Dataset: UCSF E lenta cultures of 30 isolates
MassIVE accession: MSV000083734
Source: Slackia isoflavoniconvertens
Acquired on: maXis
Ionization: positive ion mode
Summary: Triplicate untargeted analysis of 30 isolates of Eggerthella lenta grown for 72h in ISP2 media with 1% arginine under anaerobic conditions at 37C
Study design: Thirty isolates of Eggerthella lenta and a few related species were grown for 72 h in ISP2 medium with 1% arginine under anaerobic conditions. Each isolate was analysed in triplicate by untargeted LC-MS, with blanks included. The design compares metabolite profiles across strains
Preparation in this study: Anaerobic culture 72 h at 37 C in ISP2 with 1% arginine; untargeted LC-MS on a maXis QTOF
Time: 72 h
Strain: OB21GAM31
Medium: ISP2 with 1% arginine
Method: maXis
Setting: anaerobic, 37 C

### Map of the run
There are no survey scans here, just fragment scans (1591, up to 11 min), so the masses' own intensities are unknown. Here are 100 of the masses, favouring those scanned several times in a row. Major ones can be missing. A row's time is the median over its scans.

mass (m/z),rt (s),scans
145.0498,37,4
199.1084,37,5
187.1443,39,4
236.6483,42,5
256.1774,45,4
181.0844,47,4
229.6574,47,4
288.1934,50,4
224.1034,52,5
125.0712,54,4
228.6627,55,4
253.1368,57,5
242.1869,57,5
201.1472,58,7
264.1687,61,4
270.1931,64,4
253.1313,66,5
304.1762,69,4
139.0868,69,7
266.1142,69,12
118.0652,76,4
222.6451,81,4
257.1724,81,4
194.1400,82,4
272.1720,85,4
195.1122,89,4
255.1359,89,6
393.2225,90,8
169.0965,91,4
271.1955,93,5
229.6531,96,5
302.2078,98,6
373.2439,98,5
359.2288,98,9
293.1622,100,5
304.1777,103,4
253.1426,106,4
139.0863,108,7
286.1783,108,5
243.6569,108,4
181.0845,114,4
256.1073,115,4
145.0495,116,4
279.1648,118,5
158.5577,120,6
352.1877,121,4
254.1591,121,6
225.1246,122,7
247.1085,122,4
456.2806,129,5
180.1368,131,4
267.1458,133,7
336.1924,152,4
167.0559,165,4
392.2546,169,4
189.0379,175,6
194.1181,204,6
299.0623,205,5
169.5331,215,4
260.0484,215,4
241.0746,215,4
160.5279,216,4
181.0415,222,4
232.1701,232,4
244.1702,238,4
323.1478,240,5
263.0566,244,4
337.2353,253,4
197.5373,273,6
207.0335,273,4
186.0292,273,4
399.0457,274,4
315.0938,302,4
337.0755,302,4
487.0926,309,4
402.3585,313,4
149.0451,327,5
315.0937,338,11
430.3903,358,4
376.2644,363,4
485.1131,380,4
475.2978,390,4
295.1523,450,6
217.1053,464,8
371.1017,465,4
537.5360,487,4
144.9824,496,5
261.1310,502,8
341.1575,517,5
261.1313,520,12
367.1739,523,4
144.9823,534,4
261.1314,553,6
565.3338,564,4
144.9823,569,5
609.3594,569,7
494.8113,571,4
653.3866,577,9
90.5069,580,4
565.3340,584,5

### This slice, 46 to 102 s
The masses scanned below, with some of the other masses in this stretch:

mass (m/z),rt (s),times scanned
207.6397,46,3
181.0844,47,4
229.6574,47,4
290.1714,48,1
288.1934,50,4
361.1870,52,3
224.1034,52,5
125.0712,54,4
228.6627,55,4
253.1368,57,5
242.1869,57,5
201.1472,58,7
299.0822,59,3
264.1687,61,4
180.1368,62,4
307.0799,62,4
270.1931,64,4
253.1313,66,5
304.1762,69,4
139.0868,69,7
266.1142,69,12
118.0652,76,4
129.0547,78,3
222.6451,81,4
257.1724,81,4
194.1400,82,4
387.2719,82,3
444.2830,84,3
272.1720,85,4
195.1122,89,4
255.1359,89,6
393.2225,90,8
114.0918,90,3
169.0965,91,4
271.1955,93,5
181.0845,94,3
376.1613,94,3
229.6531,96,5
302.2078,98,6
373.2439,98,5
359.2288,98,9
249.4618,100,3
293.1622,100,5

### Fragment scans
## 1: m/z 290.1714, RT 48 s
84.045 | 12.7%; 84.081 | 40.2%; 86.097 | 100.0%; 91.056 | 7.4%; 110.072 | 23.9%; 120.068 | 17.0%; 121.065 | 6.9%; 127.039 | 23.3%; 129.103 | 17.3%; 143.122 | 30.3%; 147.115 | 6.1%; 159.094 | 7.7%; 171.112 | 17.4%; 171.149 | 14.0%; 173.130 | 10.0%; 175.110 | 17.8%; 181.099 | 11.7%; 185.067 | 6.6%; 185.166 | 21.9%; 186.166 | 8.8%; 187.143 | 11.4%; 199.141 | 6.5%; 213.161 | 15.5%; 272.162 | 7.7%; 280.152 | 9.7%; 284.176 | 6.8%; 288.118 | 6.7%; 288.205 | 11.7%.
Ion formula probably C12H24N3O5+. This spectrum alone may not be enough to confirm it. Estimated probability 0.57.
Peak assignments:
- 272.162 C12H22N3O4+ (loss of H2O)
- 213.161 C11H21N2O2+ (loss of CH3NO3)
- 187.143 C9H19N2O2+ (loss of C3H5NO3)
- 185.166 C10H21N2O+ (loss of C2H3NO4)
- 181.099 C9H13N2O2+
- 175.110 C10H13N3+•
- 171.149 C9H19N2O+ (loss of C3H5NO4)
- 171.112 C8H15N2O2+ (loss of C4H9NO3)
- 129.103 C6H13N2O+ (loss of C6H11NO4)
- 127.039 C6H7O3+ (loss of C6H17N3O2)
- 121.065 C8H9O+
- 120.068 C7H8N2+•
- 110.072 C5H8N3+ (loss of C7H16O5)
- 86.097 C5H12N+
- 84.081 C5H10N+
- 84.045 C4H6NO+

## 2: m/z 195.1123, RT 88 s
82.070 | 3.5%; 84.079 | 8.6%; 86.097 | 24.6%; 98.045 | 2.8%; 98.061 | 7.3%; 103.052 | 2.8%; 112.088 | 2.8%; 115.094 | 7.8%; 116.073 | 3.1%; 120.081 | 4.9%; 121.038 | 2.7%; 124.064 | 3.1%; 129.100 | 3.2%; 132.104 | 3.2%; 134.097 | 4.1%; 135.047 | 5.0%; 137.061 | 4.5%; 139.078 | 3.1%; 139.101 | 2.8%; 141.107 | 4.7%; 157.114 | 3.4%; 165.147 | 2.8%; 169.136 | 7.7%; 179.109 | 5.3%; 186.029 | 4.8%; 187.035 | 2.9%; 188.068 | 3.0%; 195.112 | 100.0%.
Ion formula probably C10H15N2O2+. This scan alone may not settle the call.

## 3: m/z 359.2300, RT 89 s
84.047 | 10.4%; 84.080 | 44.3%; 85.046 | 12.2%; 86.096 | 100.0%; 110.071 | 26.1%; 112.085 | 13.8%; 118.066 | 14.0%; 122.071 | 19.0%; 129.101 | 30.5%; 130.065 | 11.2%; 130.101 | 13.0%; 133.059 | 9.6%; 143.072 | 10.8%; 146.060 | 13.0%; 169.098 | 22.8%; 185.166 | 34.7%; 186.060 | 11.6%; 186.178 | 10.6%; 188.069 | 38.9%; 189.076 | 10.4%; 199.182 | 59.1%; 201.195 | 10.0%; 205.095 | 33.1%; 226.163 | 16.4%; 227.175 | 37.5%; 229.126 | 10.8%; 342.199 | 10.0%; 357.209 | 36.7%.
C16H31N4O5+; most likely C16H30N4O5 as [M+H]+. No structure assigned. Estimated probability 0.92. Class: Polypeptides. This scan alone may not settle the call.
Peak assignments:
- 227.175 C12H23N2O2+ (loss of C4H8N2O3)
- 201.195 C11H25N2O+ (loss of C5H6N2O4)
- 199.182 C11H23N2O+ (loss of C5H8N2O4)
- 189.076 C8H13O5+ (loss of C8H18N4)
- 185.166 C10H21N2O+ (loss of C6H10N2O4)
- 169.098 C8H13N2O2+ (loss of C8H18N2O3)
- 146.060 C9H8NO+
- 130.065 C9H8N+
- 122.071 C6H8N3+
- 118.066 C8H8N+
- 110.071 C5H8N3+
- 86.096 C5H12N+
- 84.080 C5H10N+
Chance of each structure for C16H30N4O5 [M+H]+:
- Ile-Leu-Asn, CCC(C)C(N)C(=O)NC(CC(C)C)C(=O)NC(CC(N)=O)C(=O)O: 5%
- Leu-Ile-Asn, CCC(C)C(NC(=O)C(N)CC(C)C)C(=O)NC(CC(N)=O)C(=O)O: 4%
- Leu-Leu-Asn, CC(C)CC(N)C(=O)NC(CC(C)C)C(=O)NC(CC(N)=O)C(=O)O: 4%
- Ile-Ile-Asn, CCC(C)C(N)C(=O)NC(C(=O)NC(CC(N)=O)C(=O)O)C(C)CC: 3%
- none of these: 84%

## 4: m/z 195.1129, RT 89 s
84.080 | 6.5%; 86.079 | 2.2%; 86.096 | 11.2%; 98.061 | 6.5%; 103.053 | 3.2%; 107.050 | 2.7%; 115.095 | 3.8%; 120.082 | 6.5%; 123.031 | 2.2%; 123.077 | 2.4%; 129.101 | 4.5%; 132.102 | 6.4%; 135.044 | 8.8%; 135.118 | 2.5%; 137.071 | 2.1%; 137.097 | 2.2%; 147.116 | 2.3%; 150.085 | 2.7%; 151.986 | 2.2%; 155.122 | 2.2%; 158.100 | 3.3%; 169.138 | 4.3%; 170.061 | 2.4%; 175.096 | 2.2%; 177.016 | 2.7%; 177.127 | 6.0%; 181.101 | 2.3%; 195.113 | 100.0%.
Ion formula probably C10H15N2O2+.

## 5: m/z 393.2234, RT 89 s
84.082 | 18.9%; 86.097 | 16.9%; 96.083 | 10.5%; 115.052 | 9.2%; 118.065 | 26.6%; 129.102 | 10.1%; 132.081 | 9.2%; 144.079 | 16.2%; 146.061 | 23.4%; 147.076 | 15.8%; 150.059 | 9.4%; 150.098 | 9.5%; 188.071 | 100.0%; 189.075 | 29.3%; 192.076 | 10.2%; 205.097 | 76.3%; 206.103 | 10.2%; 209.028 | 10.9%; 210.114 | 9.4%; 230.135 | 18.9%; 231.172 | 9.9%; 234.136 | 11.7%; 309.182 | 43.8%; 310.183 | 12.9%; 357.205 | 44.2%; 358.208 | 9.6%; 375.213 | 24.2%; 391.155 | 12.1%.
Ion formula probably C17H33N2O8+. This scan alone may not settle the call. Estimated probability 0.80.
Peak assignments:
- 375.213 C17H31N2O7+ (loss of H2O)
- 357.205 C17H29N2O6+ (loss of 2 H2O)
- 309.182 C16H25N2O4+
- 231.172 C11H23N2O3+ (loss of C6H10O5)
- 210.114 C11H16NO3+
- 205.097 C11H13N2O2+
- 188.071 C11H10NO2+
- 147.076 C5H11N2O3+
- 146.061 C9H8NO+
- 132.081 C9H10N+
- 129.102 C6H13N2O+
- 118.065 C8H8N+
- 86.097 C5H12N+
- 84.082 C5H10N+

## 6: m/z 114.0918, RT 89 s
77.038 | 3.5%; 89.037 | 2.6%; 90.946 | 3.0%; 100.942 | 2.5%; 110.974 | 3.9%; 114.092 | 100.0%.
The ion is C6H12NO+.

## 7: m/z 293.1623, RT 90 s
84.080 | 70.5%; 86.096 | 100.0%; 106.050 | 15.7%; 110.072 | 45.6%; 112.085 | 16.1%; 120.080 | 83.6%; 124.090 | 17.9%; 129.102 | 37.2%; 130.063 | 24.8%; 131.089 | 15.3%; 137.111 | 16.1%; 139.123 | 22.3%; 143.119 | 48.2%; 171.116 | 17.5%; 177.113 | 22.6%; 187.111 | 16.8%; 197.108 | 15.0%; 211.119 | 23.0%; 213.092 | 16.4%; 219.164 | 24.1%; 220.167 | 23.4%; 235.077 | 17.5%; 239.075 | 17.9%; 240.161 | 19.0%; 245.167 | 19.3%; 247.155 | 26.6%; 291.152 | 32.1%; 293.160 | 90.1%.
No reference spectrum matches. Ranked ion formulas (unconfirmed): C14H21N4O3+ 0.16. Mass differences fit CH2O2 to 247.155. Fragments with one fitting formula: 139.123 C8H15N2+, 120.080 C8H10N+, 106.050 C3H8NO3+, 86.096 C5H12N+, 84.080 C5H10N+. Possible markers: 120.080 (phenylalanine immonium), 86.096 (leucine or isoleucine immonium), 84.080 (lysine or pipecolate immonium).

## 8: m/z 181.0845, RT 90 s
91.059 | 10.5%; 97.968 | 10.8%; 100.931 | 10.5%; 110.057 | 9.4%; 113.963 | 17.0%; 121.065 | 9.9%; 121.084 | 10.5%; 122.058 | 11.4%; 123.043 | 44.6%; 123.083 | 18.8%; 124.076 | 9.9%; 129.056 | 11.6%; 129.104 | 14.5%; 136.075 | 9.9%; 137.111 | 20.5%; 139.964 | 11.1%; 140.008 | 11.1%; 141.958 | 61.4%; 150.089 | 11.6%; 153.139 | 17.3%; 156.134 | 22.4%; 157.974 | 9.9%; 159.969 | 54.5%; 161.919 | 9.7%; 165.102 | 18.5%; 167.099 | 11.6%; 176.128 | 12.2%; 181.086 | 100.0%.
Reads as inorganic or metal-containing ion. This scan alone may not settle the call. Estimated probability 0.78.

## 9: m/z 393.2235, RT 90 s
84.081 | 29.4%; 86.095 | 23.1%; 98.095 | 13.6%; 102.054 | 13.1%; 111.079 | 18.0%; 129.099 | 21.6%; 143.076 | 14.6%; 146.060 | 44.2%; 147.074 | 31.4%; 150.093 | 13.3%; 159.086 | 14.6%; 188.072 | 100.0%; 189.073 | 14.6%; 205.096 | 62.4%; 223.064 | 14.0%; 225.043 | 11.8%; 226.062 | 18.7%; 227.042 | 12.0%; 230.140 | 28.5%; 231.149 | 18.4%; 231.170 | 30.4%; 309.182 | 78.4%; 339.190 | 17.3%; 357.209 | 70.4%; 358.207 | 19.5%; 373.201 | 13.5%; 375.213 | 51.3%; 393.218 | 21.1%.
Ion formula probably C17H33N2O8+. This scan alone may not settle the call. Estimated probability 0.80.
Peak assignments:
- 375.213 C17H31N2O7+ (loss of H2O)
- 309.182 C16H25N2O4+
- 231.170 C11H23N2O3+ (loss of C6H10O5)
- 231.149 C14H19N2O+
- 230.140 C11H20NO4+ (loss of C6H13NO4)
- 188.072 C11H10NO2+
- 146.060 C9H8NO+
- 84.081 C5H10N+

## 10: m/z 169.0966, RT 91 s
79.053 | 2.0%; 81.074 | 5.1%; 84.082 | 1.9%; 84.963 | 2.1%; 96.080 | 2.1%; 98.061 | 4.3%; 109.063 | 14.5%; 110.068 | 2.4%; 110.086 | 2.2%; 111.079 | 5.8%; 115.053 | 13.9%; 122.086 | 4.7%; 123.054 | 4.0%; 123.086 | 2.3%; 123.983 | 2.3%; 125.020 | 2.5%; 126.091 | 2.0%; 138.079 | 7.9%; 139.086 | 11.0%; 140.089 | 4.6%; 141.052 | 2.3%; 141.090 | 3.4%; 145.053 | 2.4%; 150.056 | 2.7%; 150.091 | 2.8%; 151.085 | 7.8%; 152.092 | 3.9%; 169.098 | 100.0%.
Ion formula probably C8H13N2O2+. This scan alone may not settle the call.

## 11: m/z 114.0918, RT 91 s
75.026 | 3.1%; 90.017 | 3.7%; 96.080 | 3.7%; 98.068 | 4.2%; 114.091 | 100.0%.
C6H12NO+; most likely C6H11NO as [M+H]+. No structure assigned.

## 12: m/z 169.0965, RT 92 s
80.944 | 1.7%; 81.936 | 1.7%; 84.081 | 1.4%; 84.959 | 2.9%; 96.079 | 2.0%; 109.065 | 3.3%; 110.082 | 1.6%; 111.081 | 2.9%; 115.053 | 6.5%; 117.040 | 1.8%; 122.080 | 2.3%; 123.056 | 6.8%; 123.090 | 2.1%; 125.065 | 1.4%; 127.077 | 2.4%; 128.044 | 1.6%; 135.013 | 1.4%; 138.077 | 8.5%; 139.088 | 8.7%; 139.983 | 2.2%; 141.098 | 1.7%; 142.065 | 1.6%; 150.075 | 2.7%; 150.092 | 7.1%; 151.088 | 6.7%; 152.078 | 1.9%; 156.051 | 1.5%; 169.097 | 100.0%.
Ion formula probably C8H13N2O2+. This scan alone may not settle the call.

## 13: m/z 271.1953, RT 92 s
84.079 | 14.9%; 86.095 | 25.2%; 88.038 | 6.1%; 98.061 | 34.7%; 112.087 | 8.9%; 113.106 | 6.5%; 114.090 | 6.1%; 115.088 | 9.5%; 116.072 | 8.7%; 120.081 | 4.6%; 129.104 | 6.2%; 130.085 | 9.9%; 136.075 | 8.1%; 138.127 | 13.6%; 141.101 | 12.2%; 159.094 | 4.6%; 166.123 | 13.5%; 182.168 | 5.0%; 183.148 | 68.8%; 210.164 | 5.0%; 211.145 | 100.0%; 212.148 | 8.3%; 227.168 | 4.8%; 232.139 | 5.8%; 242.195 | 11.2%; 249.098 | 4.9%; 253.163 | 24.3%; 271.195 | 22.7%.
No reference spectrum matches. Formula: undetermined. Fragments with one fitting formula: 138.127 C9H16N+.

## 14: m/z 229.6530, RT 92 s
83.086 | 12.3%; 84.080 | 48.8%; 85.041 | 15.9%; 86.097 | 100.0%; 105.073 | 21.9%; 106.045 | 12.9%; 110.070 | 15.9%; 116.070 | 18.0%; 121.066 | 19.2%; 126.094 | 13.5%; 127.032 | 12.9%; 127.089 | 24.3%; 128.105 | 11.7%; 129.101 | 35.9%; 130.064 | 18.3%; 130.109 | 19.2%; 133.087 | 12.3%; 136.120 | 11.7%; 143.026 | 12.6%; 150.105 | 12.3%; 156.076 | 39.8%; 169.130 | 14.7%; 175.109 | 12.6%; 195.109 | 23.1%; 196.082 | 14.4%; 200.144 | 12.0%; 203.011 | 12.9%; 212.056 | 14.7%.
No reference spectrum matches. Formula: undetermined.

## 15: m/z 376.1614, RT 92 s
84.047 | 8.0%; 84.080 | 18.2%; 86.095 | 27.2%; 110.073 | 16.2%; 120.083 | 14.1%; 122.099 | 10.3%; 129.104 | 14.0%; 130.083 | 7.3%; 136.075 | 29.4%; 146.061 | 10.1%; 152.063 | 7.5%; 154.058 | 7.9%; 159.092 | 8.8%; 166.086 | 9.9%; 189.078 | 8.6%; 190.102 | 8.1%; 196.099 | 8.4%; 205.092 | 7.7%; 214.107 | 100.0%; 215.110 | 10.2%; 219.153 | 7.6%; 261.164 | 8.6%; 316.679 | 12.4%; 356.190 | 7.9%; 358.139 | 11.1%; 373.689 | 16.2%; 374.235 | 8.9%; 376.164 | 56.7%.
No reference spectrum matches. Formula: undetermined. Mass differences fit C6H10O5 to 214.107. Fragments with one fitting formula: 159.092 C10H11N2+, 84.080 C5H10N+. Possible markers: 84.080 (lysine or pipecolate immonium).

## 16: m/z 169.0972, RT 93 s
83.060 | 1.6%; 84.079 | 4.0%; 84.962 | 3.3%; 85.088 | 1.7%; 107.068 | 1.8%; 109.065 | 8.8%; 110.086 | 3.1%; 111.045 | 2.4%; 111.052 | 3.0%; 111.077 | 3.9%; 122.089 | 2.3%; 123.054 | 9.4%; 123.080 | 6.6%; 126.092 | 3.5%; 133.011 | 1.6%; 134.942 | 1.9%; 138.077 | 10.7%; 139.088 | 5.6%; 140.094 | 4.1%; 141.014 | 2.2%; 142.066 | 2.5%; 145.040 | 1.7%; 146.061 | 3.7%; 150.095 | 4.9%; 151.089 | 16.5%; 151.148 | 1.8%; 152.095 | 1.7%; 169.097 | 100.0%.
C8H13N2O2+; most likely C8H12N2O2 as [M+H]+. No structure assigned.

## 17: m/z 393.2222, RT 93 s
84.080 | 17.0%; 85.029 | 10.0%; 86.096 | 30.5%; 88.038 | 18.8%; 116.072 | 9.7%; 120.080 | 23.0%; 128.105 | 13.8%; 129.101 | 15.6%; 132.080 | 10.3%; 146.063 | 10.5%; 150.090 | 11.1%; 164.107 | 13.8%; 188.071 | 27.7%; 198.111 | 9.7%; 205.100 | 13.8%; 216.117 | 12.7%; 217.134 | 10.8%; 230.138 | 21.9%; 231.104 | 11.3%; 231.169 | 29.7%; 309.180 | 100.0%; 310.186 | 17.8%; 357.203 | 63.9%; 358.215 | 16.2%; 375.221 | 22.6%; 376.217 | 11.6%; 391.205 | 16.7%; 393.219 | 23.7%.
Ion formula probably C17H33N2O8+. This scan alone may not settle the call. Estimated probability 0.80.
Peak assignments:
- 393.219 C17H33N2O8+ (precursor)
- 357.203 C17H29N2O6+ (loss of 2 H2O)
- 309.180 C16H25N2O4+
- 230.138 C11H20NO4+ (loss of C6H13NO4)
- 205.100 C16H13+
- 188.071 C11H10NO2+
- 164.107 C10H14NO+
- 120.080 C8H10N+
- 116.072 C5H10NO2+
- 88.038 C3H6NO2+
- 86.096 C5H12N+
- 85.029 C4H5O2+
- 84.080 C5H10N+

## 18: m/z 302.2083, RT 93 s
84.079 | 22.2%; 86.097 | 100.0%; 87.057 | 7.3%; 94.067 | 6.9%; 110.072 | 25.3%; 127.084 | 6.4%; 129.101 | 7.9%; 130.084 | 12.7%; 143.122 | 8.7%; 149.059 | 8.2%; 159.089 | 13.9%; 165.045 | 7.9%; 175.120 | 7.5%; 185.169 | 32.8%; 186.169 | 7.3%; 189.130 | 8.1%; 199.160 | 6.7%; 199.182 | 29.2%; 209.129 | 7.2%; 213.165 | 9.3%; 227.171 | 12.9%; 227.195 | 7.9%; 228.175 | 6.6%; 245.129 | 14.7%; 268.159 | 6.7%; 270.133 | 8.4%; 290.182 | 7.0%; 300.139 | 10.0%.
Ion formula probably C14H28N3O4+. This scan alone may not settle the call. Estimated probability 0.87.
Peak assignments:
- 209.129 C11H17N2O2+
- 110.072 C5H8N3+ (loss of C9H20O4)
- 86.097 C5H12N+
Chance of each structure for C14H27N3O4 [M+H]+:
- Leu-Ile-Gly, CCC(C)C(NC(=O)C(N)CC(C)C)C(=O)NCC(=O)O: 11%
- Ile-Gly-Ile, CCC(C)C(N)C(=O)NCC(=O)NC(C(=O)O)C(C)CC: 6%
- Leu-Val-Ala, CC(C)CC(N)C(=O)NC(C(=O)NC(C)C(=O)O)C(C)C: 6%
- none of these: 77%

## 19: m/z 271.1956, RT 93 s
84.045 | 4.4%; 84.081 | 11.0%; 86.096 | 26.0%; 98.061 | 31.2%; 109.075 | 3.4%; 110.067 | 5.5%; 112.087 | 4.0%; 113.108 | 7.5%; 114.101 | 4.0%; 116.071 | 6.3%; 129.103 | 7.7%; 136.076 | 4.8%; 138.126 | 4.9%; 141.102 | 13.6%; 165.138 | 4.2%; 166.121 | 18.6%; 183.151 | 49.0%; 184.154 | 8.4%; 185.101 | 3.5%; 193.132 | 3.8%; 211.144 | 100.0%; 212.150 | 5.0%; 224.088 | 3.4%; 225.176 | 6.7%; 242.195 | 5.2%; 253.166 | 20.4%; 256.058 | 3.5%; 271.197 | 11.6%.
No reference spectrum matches. Formula: undetermined. Fragments with one fitting formula: 113.108 C6H13N2+, 86.096 C5H12N+, 84.081 C5H10N+. Possible markers: 86.096 (leucine or isoleucine immonium).

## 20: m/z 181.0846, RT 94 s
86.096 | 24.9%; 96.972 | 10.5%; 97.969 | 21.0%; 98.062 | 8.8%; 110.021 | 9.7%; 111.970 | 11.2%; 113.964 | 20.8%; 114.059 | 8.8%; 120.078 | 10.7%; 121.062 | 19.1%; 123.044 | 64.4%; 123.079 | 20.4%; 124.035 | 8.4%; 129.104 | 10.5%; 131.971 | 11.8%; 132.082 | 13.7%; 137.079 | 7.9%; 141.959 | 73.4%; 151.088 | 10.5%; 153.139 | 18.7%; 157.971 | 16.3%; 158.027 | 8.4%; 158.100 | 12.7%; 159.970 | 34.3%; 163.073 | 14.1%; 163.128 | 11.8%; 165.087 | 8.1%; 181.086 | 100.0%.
Reads as inorganic or metal-containing ion. This scan alone may not settle the call. Estimated probability 0.78.

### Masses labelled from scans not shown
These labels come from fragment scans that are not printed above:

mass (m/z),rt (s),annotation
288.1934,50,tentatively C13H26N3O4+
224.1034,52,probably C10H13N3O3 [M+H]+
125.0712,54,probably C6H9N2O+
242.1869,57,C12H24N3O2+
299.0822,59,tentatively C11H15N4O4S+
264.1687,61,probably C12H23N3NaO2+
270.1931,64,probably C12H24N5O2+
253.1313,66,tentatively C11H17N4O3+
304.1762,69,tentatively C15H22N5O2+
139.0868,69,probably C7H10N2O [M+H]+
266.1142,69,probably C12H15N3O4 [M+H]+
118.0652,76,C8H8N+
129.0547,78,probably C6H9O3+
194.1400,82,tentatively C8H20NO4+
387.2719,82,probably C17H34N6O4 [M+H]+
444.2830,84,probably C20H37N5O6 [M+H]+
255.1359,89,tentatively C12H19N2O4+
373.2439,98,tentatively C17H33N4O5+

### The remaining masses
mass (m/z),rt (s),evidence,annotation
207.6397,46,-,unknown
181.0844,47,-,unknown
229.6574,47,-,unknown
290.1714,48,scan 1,tentatively C12H24N3O5+
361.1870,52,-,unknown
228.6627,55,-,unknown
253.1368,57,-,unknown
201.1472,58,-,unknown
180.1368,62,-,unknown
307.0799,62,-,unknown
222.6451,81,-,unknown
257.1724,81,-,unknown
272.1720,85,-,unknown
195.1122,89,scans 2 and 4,tentatively C10H15N2O2+
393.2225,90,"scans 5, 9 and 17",tentatively C17H33N2O8+
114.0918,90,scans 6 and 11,probably C6H11NO [M+H]+
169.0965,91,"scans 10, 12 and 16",probably C8H12N2O2 [M+H]+
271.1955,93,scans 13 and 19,unknown
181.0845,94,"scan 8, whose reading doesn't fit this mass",unknown
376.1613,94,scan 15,unknown
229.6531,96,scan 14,unknown
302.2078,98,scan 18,tentatively C14H28N3O4+
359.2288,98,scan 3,probably C16H30N4O5 [M+H]+
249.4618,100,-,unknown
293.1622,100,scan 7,unknown